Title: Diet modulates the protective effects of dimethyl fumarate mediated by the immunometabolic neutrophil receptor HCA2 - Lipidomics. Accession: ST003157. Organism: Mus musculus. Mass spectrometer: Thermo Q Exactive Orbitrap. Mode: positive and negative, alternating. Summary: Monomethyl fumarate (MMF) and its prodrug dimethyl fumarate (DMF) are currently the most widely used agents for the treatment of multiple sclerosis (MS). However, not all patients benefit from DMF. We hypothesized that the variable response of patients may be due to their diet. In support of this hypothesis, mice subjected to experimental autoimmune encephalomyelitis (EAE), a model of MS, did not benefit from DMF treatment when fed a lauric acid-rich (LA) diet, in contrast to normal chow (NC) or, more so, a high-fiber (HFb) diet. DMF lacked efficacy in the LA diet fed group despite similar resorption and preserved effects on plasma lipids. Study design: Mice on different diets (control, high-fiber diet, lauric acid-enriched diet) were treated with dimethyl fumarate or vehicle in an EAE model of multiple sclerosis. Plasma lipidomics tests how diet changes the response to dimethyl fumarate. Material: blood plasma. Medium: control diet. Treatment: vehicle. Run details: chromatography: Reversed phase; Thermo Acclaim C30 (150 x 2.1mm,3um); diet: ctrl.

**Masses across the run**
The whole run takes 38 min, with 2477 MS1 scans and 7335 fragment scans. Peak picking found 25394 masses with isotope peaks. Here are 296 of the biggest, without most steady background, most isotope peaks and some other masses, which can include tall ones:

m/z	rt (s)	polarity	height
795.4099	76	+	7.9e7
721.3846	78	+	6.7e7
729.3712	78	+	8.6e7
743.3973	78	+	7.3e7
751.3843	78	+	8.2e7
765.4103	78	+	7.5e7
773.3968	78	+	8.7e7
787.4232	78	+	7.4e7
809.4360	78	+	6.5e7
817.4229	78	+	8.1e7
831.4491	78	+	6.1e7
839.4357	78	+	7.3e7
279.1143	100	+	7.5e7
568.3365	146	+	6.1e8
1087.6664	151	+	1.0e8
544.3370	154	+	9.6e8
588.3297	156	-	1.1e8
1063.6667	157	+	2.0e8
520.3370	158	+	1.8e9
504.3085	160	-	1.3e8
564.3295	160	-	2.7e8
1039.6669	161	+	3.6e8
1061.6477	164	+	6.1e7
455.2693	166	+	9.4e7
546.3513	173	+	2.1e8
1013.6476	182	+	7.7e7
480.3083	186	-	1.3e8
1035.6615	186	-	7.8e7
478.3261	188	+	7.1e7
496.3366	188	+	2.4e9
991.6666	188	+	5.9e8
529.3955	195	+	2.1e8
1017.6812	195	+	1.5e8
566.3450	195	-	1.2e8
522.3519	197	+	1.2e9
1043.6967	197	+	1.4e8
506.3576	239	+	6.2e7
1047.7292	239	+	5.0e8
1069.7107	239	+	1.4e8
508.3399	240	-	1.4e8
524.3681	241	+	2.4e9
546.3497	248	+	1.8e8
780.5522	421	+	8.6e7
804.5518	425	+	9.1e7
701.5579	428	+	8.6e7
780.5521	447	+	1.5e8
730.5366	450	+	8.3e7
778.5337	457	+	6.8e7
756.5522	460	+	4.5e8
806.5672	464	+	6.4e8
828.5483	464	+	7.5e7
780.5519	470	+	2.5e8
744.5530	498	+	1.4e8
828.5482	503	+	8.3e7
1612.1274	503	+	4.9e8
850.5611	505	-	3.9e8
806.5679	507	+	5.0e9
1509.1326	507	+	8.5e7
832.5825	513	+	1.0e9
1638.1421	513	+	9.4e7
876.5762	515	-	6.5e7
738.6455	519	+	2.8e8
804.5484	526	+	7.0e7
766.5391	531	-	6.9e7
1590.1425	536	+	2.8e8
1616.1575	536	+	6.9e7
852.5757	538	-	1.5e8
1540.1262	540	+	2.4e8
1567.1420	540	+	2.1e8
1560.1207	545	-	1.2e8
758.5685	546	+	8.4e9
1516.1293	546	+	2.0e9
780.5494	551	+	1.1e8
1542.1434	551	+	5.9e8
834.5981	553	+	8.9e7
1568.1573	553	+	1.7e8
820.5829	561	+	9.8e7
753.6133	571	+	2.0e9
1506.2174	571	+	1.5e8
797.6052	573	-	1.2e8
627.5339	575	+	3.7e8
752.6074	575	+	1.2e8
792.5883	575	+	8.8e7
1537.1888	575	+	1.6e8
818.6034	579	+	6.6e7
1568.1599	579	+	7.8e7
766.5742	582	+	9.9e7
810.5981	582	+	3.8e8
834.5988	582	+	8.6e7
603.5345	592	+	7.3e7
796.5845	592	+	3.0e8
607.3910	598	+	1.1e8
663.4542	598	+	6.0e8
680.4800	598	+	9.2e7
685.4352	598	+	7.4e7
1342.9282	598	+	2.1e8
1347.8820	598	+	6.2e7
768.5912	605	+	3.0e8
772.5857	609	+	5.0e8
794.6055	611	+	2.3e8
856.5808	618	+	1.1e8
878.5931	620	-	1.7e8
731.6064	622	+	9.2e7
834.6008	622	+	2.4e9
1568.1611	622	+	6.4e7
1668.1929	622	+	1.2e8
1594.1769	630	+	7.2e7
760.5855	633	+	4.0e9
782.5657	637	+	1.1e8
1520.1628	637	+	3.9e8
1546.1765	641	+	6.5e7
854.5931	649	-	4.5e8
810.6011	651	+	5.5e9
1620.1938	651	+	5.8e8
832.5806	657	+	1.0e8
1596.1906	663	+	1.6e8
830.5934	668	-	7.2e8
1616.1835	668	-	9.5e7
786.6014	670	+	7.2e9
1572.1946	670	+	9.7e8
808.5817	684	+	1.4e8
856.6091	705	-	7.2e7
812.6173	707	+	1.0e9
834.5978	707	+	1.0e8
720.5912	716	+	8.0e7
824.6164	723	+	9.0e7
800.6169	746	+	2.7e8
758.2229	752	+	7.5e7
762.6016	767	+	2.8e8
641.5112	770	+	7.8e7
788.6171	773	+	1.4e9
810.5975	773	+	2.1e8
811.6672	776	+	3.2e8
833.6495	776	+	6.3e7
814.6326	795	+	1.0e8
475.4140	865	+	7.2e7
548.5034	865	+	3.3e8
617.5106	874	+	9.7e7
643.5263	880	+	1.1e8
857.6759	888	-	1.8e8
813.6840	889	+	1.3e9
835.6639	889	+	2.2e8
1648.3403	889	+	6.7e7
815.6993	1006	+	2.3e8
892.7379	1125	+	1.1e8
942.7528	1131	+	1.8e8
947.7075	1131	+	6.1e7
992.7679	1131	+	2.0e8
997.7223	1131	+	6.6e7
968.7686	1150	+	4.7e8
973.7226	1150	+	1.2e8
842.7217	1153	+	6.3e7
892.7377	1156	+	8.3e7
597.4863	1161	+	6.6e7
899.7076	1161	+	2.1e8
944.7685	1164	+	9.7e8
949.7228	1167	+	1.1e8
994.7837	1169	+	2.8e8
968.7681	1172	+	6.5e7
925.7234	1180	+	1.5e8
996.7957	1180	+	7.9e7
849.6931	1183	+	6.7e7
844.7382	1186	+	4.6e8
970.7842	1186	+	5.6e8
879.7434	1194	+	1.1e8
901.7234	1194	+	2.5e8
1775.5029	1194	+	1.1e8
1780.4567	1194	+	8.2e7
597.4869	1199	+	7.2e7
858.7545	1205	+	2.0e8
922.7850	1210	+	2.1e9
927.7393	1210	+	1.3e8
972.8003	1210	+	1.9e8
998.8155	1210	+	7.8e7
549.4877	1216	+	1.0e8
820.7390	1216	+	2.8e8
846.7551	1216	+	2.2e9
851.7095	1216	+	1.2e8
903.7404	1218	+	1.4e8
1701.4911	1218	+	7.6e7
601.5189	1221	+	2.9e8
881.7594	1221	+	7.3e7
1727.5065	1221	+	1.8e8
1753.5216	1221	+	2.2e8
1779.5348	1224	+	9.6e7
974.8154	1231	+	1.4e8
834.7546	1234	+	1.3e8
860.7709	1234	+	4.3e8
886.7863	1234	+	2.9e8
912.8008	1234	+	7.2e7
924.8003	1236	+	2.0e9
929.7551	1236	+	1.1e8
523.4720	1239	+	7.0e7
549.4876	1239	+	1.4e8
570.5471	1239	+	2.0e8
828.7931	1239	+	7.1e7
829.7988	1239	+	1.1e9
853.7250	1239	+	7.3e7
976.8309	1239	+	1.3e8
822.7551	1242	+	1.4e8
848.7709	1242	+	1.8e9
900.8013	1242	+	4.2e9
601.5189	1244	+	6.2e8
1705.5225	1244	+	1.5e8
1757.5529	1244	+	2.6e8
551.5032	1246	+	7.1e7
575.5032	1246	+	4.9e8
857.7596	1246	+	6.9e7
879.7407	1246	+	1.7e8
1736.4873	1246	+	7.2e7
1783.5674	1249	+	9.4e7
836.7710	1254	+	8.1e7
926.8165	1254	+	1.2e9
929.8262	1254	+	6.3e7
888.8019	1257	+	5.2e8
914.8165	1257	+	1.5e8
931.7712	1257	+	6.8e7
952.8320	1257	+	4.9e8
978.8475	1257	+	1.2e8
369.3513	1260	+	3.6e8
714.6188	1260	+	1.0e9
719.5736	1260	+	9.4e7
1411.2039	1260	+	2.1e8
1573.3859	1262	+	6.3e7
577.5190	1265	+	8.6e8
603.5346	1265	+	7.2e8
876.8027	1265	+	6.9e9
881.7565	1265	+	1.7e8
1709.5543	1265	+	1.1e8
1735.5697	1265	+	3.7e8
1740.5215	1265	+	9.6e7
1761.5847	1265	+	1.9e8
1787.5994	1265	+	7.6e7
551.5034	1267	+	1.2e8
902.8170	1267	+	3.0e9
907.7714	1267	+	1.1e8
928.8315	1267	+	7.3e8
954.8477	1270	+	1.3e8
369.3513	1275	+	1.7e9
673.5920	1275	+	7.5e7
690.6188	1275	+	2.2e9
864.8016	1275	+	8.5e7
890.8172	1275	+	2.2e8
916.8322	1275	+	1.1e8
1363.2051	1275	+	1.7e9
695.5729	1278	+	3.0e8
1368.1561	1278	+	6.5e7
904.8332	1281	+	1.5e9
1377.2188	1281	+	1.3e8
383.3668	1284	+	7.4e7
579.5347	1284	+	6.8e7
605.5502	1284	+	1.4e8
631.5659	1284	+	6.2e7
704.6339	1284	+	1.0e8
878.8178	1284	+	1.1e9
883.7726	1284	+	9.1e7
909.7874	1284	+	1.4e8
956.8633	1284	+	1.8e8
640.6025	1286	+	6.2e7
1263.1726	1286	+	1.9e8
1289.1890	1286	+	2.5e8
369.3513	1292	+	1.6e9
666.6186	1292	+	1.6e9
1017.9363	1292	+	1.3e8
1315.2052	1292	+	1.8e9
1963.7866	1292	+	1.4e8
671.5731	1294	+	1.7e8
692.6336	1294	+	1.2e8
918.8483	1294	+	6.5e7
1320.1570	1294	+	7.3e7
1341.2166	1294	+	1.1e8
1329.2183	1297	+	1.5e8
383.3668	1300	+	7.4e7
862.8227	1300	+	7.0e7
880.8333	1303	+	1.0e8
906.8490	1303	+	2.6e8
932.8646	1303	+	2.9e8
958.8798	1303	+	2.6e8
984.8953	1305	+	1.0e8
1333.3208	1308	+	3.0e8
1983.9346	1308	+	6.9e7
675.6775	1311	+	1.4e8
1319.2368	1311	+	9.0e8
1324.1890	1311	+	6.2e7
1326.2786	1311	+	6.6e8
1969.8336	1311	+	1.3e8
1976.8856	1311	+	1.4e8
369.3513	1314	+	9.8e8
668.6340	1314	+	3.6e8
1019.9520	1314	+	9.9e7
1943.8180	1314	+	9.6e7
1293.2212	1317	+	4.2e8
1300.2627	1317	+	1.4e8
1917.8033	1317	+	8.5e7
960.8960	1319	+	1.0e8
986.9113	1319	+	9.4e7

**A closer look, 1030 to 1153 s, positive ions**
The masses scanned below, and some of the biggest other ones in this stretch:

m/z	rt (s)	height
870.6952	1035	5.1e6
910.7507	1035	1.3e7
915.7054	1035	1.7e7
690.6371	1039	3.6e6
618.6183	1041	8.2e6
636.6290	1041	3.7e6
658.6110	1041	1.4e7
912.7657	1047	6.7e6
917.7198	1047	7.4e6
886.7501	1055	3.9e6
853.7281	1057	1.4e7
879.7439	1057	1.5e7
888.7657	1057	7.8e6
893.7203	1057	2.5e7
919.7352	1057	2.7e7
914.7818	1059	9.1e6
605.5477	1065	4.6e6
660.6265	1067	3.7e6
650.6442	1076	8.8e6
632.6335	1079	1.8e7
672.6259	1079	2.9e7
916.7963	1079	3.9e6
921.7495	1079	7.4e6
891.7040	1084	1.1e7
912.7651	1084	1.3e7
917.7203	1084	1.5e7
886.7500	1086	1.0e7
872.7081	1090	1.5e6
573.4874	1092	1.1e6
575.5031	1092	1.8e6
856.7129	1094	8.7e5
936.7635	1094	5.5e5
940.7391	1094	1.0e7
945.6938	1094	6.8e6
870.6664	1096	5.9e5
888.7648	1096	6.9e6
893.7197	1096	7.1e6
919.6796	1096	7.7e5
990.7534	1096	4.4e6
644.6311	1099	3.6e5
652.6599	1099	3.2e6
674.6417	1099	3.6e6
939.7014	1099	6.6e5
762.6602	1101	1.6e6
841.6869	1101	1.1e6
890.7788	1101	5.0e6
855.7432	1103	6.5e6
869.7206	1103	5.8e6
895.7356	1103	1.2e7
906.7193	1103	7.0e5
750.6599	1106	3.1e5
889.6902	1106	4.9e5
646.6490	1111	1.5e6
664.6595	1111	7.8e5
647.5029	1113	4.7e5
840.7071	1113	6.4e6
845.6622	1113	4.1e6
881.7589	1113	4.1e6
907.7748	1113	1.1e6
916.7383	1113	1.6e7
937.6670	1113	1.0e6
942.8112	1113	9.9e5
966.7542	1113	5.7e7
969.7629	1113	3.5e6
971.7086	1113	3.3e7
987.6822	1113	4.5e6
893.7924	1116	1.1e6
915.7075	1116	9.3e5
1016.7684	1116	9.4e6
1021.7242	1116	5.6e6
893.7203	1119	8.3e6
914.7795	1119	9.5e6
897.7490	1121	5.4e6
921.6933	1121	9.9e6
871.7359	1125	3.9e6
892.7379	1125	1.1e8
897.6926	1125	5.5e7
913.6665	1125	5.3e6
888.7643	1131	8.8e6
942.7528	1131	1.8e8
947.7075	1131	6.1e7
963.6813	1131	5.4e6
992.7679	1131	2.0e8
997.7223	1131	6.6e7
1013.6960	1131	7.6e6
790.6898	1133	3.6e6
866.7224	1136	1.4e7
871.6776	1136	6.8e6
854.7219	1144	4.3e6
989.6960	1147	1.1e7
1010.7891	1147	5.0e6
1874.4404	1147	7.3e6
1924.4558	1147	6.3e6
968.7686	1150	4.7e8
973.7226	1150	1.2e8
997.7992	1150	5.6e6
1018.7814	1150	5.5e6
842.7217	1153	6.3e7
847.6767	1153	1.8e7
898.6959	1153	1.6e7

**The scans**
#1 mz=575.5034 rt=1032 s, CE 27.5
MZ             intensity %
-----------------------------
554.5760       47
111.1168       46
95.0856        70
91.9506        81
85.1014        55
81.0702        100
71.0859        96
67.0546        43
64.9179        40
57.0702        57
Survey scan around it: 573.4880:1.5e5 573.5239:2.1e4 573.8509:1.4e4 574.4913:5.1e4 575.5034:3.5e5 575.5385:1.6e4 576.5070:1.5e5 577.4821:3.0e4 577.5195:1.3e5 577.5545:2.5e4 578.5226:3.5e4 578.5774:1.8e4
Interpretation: Ion formula probably C37H67O4+. The call may need more than this one scan. Estimated probability 0.64.

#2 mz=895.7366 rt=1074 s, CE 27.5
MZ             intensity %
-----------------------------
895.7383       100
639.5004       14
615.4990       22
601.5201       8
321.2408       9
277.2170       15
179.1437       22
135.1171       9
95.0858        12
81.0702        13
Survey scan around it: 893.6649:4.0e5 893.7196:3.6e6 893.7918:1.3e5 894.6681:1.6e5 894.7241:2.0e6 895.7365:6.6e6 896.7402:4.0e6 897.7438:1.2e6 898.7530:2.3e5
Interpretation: Ion formula probably C55H100NaO7+.

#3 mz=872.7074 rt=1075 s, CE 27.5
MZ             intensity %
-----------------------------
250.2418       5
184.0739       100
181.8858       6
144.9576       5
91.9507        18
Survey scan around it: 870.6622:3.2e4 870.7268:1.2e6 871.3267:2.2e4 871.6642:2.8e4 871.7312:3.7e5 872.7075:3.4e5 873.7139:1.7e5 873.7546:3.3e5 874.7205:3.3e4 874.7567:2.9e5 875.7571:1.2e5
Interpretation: PC 42:1, C50H98NO8P, [M+H]+; phosphatidylcholine by its class-specific fragments. Only the total of carbons and double bonds is known.

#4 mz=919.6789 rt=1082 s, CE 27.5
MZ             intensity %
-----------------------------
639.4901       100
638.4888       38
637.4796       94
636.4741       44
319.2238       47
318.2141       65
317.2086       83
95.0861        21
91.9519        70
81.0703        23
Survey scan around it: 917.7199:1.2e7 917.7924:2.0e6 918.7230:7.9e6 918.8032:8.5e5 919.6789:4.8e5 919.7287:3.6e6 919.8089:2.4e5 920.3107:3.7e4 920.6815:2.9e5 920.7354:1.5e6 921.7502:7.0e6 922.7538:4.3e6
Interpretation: Ion formula probably C59H92NaO6+. The spectrum may be mixed.

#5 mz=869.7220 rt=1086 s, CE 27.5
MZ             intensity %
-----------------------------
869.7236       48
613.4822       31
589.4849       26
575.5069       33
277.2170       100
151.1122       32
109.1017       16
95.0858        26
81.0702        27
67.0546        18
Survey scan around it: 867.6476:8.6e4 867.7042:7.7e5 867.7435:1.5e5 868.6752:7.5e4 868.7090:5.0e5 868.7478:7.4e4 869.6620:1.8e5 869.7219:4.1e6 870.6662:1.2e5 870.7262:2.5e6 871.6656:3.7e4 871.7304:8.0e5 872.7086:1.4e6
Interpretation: Assigned product ions: 613.4822 C37H66NaO5+, 277.2170 C18H29O2+, 151.1122 C10H15O+, 95.0858 C7H11+, 81.0702 C6H9+, 67.0546 C5H7+. Ion formula probably C53H98NaO7+.

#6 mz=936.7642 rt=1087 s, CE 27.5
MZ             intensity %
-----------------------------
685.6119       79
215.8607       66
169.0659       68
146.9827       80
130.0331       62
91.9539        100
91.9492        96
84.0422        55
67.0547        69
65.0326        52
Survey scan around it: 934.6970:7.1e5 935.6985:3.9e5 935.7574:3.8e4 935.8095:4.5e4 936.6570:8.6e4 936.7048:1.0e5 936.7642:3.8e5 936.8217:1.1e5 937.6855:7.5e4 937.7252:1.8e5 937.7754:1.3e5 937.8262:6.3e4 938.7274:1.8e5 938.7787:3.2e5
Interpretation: Ion formula probably C57H103NNaO7+. This ion alone may not settle the call. Much of the strong signal is not assigned to this ion.

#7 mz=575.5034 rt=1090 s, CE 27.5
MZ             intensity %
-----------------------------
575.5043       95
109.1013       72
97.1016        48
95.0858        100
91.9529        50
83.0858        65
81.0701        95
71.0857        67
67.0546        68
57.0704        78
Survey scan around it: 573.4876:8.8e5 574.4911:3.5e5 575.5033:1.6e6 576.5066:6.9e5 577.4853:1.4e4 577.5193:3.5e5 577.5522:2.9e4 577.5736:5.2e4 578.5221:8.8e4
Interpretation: Fragment formulas: 109.1013 C8H13+, 95.0858 C7H11+, 81.0701 C6H9+, 57.0704 C4H9+. The ion is C37H67O4+. Estimated probability 1.00. Likely class: Glycerolipids.

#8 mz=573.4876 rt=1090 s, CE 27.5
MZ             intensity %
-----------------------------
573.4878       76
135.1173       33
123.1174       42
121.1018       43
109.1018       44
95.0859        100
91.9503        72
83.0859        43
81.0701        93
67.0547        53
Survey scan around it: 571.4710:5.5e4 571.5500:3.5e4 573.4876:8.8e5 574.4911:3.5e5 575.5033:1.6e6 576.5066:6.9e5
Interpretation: Assigned ions: 95.0859 C7H11+, 81.0701 C6H9+. Ion formula probably C37H65O4+. Estimated probability 0.55.

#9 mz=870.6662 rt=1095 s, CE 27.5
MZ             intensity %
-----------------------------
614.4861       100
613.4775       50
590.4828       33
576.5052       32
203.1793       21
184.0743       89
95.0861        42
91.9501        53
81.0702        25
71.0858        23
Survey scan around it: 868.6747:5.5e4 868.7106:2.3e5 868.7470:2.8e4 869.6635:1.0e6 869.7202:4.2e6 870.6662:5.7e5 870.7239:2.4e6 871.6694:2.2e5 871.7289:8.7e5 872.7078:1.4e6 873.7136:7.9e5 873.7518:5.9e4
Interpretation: Fragments with one fitting formula: 95.0861 C7H11+, 81.0702 C6H9+, 71.0858 C5H11+. The spectrum may be mixed.

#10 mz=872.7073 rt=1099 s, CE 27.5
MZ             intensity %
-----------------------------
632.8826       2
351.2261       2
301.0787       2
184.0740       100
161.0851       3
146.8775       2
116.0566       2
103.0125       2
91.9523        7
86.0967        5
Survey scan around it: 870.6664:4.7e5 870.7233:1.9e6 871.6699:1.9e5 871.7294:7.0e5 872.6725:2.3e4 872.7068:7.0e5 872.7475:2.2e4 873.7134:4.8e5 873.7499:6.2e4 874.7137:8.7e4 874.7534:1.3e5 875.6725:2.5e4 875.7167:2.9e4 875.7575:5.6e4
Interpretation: Peaks explained: 184.0740 C5H15NO4P+, 86.0967 C5H12N+. Lipid: PC 42:1 (C50H98NO8P, [M+H]+).

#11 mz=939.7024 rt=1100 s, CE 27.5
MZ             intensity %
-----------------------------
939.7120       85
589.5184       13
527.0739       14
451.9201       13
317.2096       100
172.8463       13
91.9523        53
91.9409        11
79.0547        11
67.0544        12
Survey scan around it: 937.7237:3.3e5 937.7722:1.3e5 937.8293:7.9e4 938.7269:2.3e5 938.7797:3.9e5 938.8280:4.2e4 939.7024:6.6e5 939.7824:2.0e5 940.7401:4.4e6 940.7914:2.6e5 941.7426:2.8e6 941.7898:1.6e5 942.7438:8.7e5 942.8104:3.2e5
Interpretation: Fragments with one fitting formula: 79.0547 C6H7+, 67.0544 C5H7+.

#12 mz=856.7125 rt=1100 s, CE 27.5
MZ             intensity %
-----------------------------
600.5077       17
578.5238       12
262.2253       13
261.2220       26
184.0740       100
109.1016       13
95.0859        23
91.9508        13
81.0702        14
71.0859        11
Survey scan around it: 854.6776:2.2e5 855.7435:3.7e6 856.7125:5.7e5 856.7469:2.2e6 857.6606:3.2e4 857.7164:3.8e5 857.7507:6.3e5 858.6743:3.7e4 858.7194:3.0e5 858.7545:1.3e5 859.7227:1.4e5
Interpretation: Likely formula C50H98NO7P ([M+H]+, ion C50H99NO7P+). This scan alone may not settle the call. Estimated probability 0.79. The spectrum may be mixed.

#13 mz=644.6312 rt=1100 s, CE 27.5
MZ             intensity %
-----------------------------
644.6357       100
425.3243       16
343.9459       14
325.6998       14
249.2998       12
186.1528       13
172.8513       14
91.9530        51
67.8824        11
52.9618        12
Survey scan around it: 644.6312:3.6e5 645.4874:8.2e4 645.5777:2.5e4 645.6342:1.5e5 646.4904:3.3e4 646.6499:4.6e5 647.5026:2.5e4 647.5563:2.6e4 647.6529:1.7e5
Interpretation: The ion is C41H83NNaO2+. This ion alone may not settle the call. Much of the strong signal is not assigned to this ion.

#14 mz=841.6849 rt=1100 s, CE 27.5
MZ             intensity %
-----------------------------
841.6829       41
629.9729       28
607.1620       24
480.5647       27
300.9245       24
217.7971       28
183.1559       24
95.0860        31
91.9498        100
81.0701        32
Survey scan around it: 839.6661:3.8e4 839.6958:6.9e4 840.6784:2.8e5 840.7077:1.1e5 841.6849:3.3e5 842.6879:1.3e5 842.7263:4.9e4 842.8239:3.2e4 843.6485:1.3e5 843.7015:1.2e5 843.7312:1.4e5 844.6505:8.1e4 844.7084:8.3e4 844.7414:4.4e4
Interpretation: Fragments with one fitting formula: 95.0860 C7H11+, 81.0701 C6H9+.

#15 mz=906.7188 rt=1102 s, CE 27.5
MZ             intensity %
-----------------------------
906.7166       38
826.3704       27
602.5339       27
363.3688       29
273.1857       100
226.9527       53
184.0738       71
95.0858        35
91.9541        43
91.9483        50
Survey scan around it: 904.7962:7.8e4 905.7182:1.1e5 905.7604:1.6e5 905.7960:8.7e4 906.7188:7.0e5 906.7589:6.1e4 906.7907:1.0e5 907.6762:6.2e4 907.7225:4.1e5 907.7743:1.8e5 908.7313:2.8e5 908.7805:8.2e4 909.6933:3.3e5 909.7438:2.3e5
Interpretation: Fragments with one fitting formula: 95.0858 C7H11+.

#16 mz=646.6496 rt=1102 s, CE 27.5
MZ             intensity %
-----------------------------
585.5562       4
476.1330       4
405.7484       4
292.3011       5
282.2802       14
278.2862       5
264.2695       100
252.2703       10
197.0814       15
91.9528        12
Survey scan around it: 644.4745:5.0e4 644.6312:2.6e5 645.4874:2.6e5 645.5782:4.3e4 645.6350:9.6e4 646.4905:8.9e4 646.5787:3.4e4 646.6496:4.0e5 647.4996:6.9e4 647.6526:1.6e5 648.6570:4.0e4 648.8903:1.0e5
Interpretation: Assigned ions: 282.2802 C18H36NO+, 278.2862 C19H36N+, 264.2695 C18H34N+, 252.2703 C17H34N+. ceramide; Cer 18:1;O2/25:0; C43H85NO3; [M+H-H2O]+.

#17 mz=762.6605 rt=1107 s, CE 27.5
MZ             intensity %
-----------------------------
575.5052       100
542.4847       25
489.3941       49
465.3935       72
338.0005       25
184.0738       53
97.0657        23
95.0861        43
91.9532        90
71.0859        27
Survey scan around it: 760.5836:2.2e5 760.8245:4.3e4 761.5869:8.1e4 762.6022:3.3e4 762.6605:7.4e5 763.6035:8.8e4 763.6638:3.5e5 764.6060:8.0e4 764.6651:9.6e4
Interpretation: Level 3: TG 44:3 | C47H84O6 | [M+NH4]+.

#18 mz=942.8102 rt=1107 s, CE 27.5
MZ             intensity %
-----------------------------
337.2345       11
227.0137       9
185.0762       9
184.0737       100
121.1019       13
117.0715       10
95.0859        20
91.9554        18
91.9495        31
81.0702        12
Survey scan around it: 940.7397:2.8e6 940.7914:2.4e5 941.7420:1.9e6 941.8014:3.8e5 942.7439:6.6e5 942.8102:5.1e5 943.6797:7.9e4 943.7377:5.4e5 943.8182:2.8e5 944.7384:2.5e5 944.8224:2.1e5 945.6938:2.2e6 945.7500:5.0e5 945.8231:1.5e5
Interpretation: Fragments with one fitting formula: 121.1019 C9H13+, 95.0859 C7H11+, 81.0702 C6H9+. The spectrum may be mixed.

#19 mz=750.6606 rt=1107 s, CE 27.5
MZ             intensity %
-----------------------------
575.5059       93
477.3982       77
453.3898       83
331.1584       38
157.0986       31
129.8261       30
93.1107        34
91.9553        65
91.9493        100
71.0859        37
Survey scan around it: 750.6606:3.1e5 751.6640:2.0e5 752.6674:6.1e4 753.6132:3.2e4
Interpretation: Assigned ions: 575.5059 C37H67O4+, 477.3982 C30H53O4+. Ion formula probably C46H88NO6+.

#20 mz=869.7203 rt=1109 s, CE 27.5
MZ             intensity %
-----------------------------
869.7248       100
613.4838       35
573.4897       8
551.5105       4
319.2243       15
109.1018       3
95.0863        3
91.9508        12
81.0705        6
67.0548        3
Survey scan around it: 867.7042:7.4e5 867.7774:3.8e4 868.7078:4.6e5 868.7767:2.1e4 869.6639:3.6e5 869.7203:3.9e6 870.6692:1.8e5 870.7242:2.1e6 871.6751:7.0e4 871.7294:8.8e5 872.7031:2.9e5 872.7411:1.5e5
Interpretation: Fragments with one fitting formula: 109.1018 C8H13+, 95.0863 C7H11+, 81.0705 C6H9+, 67.0548 C5H7+.

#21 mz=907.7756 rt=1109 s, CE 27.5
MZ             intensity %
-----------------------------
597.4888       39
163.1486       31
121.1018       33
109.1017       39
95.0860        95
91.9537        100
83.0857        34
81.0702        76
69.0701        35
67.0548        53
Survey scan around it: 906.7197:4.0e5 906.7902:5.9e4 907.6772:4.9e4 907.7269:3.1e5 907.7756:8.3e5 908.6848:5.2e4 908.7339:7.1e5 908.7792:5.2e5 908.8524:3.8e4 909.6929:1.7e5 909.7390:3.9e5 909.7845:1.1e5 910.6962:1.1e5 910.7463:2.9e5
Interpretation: Fragments with one fitting formula: 109.1017 C8H13+, 95.0860 C7H11+, 81.0702 C6H9+, 69.0701 C5H9+, 67.0548 C5H7+.

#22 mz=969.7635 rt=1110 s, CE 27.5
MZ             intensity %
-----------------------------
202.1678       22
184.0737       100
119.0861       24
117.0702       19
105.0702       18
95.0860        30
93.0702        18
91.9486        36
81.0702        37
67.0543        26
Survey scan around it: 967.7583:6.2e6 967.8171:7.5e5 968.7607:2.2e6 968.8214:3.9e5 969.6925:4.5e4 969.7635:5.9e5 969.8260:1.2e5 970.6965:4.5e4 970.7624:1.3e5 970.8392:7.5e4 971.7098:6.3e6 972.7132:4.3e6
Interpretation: Fragments with one fitting formula: 119.0861 C9H11+, 117.0702 C9H9+, 95.0860 C7H11+, 81.0702 C6H9+, 67.0543 C5H7+.

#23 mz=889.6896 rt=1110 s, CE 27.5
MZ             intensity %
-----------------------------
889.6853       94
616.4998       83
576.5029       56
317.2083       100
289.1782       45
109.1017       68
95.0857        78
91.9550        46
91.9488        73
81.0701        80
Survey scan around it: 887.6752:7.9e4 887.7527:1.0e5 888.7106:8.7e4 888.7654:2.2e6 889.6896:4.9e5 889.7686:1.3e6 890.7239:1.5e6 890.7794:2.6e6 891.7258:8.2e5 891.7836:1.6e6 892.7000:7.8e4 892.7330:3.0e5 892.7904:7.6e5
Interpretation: Ion formula probably C55H94NaO7+. The spectrum may be mixed.

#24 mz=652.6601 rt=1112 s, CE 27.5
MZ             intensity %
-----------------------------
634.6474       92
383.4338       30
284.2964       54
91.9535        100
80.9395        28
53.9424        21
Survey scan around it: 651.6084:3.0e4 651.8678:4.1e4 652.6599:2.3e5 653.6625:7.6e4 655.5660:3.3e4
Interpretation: Fragments: 634.6474 C42H84NO2+, 284.2964 C18H38NO+. Ion formula probably C42H86NO3+.

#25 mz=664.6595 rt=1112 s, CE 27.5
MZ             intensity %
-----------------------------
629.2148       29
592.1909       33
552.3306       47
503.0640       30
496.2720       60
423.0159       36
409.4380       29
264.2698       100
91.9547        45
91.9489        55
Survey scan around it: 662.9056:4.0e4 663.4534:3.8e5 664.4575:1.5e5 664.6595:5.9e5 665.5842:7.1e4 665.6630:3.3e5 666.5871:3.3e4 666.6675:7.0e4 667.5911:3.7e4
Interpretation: Ion formula probably C43H86NO3+. This scan alone may not settle the call. Much of the strong signal is not assigned to this ion.

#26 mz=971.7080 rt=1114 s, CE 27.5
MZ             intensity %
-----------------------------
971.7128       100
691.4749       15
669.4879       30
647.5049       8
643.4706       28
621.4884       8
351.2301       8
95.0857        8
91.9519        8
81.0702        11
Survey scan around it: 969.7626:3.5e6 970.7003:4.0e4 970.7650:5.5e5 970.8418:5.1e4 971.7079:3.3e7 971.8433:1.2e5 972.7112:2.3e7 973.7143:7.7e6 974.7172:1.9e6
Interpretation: Ion formula probably C63H96NaO6+.

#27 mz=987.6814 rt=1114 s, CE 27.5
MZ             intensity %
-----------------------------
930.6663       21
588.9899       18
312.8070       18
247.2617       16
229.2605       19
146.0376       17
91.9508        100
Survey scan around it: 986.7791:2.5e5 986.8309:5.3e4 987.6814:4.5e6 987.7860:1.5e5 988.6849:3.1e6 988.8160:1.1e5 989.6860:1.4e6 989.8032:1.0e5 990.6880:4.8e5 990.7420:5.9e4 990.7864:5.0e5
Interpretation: Appears at about the same time as scan 26, and together they fit one molecule, C63H96O6, as [M+Na]+ there and [M+K]+ here. That would make the ion C63H96KO6+.

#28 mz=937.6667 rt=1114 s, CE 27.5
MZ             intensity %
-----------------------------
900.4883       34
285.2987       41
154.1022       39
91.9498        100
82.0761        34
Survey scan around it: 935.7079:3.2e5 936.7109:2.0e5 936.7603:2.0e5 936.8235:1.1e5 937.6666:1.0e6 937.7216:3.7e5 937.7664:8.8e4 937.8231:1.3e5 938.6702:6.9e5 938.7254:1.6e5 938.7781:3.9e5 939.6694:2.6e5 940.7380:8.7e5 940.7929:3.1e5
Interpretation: Ion formula probably C59H94KO6+. This ion alone may not settle the call. Much of the strong signal is not assigned to this ion.

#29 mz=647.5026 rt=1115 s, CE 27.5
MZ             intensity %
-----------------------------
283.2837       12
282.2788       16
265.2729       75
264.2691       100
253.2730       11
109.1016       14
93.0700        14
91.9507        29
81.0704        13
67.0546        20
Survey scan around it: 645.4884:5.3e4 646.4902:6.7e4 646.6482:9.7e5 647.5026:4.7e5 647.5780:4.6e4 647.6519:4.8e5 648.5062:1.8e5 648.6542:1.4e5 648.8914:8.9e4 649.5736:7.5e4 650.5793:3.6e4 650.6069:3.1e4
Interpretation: Comes out with scan 26, whose fragments include this mass, so it may be a piece formed before the scan. Going by this scan only: Fragments with one fitting formula: 109.1016 C8H13+, 93.0700 C7H9+, 81.0704 C6H9+, 67.0546 C5H7+. The spectrum may be mixed.

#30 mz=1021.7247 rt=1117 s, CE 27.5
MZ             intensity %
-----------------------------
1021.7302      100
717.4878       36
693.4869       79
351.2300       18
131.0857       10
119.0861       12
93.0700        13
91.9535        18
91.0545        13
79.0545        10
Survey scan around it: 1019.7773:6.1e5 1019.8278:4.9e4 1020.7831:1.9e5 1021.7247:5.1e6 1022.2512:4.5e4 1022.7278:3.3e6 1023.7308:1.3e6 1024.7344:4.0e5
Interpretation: Ion formula probably C67H98NaO6+.

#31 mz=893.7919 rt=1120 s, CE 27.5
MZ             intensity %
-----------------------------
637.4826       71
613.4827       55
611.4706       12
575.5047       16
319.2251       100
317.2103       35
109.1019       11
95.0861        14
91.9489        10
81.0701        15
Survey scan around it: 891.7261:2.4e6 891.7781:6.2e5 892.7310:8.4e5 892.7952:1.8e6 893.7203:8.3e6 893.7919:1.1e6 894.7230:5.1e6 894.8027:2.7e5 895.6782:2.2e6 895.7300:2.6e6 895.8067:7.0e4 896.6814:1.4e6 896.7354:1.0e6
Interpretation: Fragments with one fitting formula: 109.1019 C8H13+, 95.0861 C7H11+, 81.0701 C6H9+. The spectrum may be mixed.

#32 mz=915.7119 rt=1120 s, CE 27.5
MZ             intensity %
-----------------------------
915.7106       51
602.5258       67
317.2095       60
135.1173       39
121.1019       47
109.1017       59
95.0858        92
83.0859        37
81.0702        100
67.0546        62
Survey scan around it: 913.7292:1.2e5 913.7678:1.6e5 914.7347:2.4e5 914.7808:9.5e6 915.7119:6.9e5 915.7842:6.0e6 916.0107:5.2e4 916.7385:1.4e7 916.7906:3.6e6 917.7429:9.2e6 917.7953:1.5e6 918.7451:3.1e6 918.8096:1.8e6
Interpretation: Fragments with one fitting formula: 121.1019 C9H13+, 109.1017 C8H13+, 95.0858 C7H11+, 81.0702 C6H9+, 67.0546 C5H7+. The spectrum may be mixed.

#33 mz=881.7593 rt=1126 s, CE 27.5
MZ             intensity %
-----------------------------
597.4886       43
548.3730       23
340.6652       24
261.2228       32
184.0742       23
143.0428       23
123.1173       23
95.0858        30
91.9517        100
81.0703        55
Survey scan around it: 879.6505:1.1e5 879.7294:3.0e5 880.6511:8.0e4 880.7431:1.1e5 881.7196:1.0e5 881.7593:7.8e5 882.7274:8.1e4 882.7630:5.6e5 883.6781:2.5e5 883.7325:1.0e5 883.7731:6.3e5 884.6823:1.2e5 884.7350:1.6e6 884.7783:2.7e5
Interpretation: Fragments with one fitting formula: 123.1173 C9H15+, 95.0858 C7H11+, 81.0703 C6H9+.

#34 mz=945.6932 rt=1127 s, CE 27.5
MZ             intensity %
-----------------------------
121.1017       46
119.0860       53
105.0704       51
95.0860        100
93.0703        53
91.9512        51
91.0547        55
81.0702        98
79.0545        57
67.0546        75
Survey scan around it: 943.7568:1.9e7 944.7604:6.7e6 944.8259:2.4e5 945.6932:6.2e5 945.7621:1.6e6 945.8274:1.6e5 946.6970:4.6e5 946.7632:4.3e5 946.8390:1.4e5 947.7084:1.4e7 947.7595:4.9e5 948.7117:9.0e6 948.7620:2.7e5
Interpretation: Ion formula probably C61H94NaO6+. The spectrum may be mixed.

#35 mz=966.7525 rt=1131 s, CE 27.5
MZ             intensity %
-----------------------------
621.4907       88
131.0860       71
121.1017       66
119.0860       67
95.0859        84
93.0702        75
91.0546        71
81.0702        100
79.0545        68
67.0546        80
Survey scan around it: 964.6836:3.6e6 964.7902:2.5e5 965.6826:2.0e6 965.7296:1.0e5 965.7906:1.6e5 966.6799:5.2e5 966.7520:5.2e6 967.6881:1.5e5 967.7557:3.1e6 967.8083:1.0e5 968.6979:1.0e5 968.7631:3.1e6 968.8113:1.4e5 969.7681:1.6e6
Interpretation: This mass peaks at the same time as that of scan 26, and the two masses fit one molecule, C63H96O6, as [M+Na]+ there and [M+NH4]+ here. Lipid: TG 60:13 (C63H96O6, [M+NH4]+). Only the total of carbons and double bonds is known.

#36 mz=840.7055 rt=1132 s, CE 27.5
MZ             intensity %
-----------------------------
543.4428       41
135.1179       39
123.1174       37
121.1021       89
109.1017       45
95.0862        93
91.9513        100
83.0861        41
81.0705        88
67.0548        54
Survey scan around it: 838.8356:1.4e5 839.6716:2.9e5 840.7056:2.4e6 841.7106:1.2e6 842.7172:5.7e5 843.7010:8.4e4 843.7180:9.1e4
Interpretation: Ion formula probably C53H94NO6+. Estimated probability 0.55.

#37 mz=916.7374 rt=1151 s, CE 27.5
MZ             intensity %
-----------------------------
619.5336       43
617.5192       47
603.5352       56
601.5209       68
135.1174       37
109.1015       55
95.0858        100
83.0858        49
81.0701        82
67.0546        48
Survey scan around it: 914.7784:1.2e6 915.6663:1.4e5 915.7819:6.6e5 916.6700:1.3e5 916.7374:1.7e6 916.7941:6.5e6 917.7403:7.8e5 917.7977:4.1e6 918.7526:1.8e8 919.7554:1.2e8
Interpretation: Ion formula probably C59H98NO6+. Estimated probability 0.55. The spectrum may be mixed.

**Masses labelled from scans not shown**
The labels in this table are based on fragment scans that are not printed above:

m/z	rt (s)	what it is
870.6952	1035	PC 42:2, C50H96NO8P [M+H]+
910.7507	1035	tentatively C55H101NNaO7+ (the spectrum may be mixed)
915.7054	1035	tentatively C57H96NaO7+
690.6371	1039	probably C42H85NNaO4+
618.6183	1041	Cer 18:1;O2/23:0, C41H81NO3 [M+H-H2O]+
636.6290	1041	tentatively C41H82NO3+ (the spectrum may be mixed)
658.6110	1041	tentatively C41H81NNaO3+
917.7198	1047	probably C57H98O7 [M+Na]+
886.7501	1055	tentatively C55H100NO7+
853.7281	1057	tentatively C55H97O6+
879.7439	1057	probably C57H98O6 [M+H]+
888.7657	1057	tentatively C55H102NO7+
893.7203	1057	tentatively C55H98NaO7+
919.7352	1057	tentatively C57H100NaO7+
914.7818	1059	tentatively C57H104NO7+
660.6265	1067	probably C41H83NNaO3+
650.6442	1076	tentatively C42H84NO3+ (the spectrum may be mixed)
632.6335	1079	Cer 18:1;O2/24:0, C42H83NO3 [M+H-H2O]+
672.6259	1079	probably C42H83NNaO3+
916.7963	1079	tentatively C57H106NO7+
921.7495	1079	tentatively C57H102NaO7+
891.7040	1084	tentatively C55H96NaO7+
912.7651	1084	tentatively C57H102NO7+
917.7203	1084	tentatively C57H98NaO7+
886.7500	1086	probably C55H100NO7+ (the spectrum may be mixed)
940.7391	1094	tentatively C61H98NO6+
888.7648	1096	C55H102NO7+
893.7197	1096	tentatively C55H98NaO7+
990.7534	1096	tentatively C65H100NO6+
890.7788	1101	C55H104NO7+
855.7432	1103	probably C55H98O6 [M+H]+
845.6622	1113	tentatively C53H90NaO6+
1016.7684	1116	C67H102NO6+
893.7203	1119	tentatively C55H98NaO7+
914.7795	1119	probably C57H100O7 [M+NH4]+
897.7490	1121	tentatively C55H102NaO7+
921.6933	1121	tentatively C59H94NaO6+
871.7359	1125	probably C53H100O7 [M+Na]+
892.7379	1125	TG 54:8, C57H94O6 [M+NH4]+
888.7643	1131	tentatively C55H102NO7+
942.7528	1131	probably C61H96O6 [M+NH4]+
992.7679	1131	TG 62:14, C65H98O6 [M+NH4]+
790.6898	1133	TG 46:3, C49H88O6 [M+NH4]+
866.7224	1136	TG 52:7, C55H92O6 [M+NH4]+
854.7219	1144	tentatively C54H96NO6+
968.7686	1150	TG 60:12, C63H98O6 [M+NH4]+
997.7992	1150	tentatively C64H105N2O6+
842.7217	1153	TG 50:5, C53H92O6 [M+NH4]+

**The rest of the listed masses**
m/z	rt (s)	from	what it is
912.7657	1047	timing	probably [M+NH4]+ of the molecule that gives 917.7198 (C57H98O7)
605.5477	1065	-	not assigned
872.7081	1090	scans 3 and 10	PC 42:1, C50H98NO8P [M+H]+
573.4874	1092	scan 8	tentatively C37H65O4+
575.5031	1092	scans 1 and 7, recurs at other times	tentatively C37H67O4+ (perhaps background, or a peak's tail)
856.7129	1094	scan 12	probably C50H98NO7P [M+H]+ (the spectrum may be mixed)
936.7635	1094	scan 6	tentatively C57H103NNaO7+ (the spectrum may be mixed)
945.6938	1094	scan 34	tentatively C61H94NaO6+ (the spectrum may be mixed)
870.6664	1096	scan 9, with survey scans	probably an isotope peak of 869.6636
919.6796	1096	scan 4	tentatively C59H92NaO6+ (the spectrum may be mixed)
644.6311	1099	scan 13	probably C41H83NNaO2+ (the spectrum may be mixed)
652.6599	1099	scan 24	tentatively C42H86NO3+
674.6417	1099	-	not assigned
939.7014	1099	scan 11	not assigned
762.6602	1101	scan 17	TG 44:3, C47H84O6 [M+NH4]+
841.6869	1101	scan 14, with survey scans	probably an isotope peak of 840.6824
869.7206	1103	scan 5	tentatively C53H98NaO7+
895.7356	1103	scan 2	tentatively C55H100NaO7+
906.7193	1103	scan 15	not assigned
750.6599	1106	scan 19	tentatively C46H88NO6+
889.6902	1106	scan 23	tentatively C55H94NaO7+ (the spectrum may be mixed)
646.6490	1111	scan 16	Cer 18:1;O2/25:0, C43H85NO3 [M+H-H2O]+
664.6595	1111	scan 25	tentatively C43H86NO3+ (the spectrum may be mixed)
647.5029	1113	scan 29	not assigned
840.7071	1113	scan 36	tentatively C53H94NO6+
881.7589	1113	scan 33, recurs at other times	not assigned (perhaps background, or a peak's tail)
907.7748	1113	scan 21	not assigned
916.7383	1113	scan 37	tentatively C59H98NO6+ (the spectrum may be mixed)
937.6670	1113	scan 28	tentatively C59H94KO6+ (the spectrum may be mixed)
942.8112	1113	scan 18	not assigned
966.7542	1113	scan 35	TG 60:13, C63H96O6 [M+NH4]+
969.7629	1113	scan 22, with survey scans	probably an isotope peak of 966.7542
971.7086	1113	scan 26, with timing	probably [M+Na]+ of the molecule that gives 966.7542 (TG 60:13)
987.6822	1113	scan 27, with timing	probably [M+K]+ of the molecule that gives 966.7542 (TG 60:13)
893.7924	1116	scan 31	not assigned
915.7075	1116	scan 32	not assigned
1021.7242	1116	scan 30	tentatively C67H98NaO6+
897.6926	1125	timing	probably [M+Na]+ of the molecule that gives 892.7379 (TG 54:8)
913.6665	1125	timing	probably [M+K]+ of the molecule that gives 892.7379 (TG 54:8)
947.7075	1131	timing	probably [M+Na]+ of the molecule that gives 942.7528 (C61H96O6)
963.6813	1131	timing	probably [M+K]+ of the molecule that gives 942.7528 (C61H96O6)
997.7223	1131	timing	probably [M+Na]+ of the molecule that gives 992.7679 (TG 62:14)
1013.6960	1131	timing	probably [M+K]+ of the molecule that gives 992.7679 (TG 62:14)
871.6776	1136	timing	probably [M+Na]+ of the molecule that gives 866.7224 (TG 52:7)
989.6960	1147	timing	probably [M+K]+ of the molecule that gives 968.7686 (TG 60:12)
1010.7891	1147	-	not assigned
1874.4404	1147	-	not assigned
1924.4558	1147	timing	probably [2M+Na]+ of the molecule that gives 968.7686 (TG 60:12)
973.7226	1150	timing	probably [M+Na]+ of the molecule that gives 968.7686 (TG 60:12)
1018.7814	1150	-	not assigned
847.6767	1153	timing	probably [M+Na]+ of the molecule that gives 842.7217 (TG 50:5)
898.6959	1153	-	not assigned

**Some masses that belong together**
- At 1047 s, 2 masses probably come from one molecule, C57H98O7: 917.7198 [M+Na]+ and 912.7657 [M+NH4]+.
- At 1113 s, 3 masses probably come from one molecule, TG 60:13 (C63H96O6): 966.7542 [M+NH4]+, 971.7086 [M+Na]+ and 987.6822 [M+K]+.
- At 1125 s, 3 masses probably come from one molecule, TG 54:8 (C57H94O6): 892.7379 [M+NH4]+, 897.6926 [M+Na]+ and 913.6665 [M+K]+.
- At 1131 s, 3 masses probably come from one molecule, TG 62:14 (C65H98O6): 992.7679 [M+NH4]+, 997.7223 [M+Na]+ and 1013.6960 [M+K]+.
- At 1131 s, 3 masses probably come from one molecule, C61H96O6: 942.7528 [M+NH4]+, 947.7075 [M+Na]+ and 963.6813 [M+K]+.
- At 1136 s, 2 masses probably come from one molecule, TG 52:7 (C55H92O6): 866.7224 [M+NH4]+ and 871.6776 [M+Na]+.
- At 1150 s, 4 masses probably come from one molecule, TG 60:12 (C63H98O6): 968.7686 [M+NH4]+, 973.7226 [M+Na]+, 989.6960 [M+K]+ and 1924.4558 [2M+Na]+.
- At 1153 s, 2 masses probably come from one molecule, TG 50:5 (C53H92O6): 842.7217 [M+NH4]+ and 847.6767 [M+Na]+.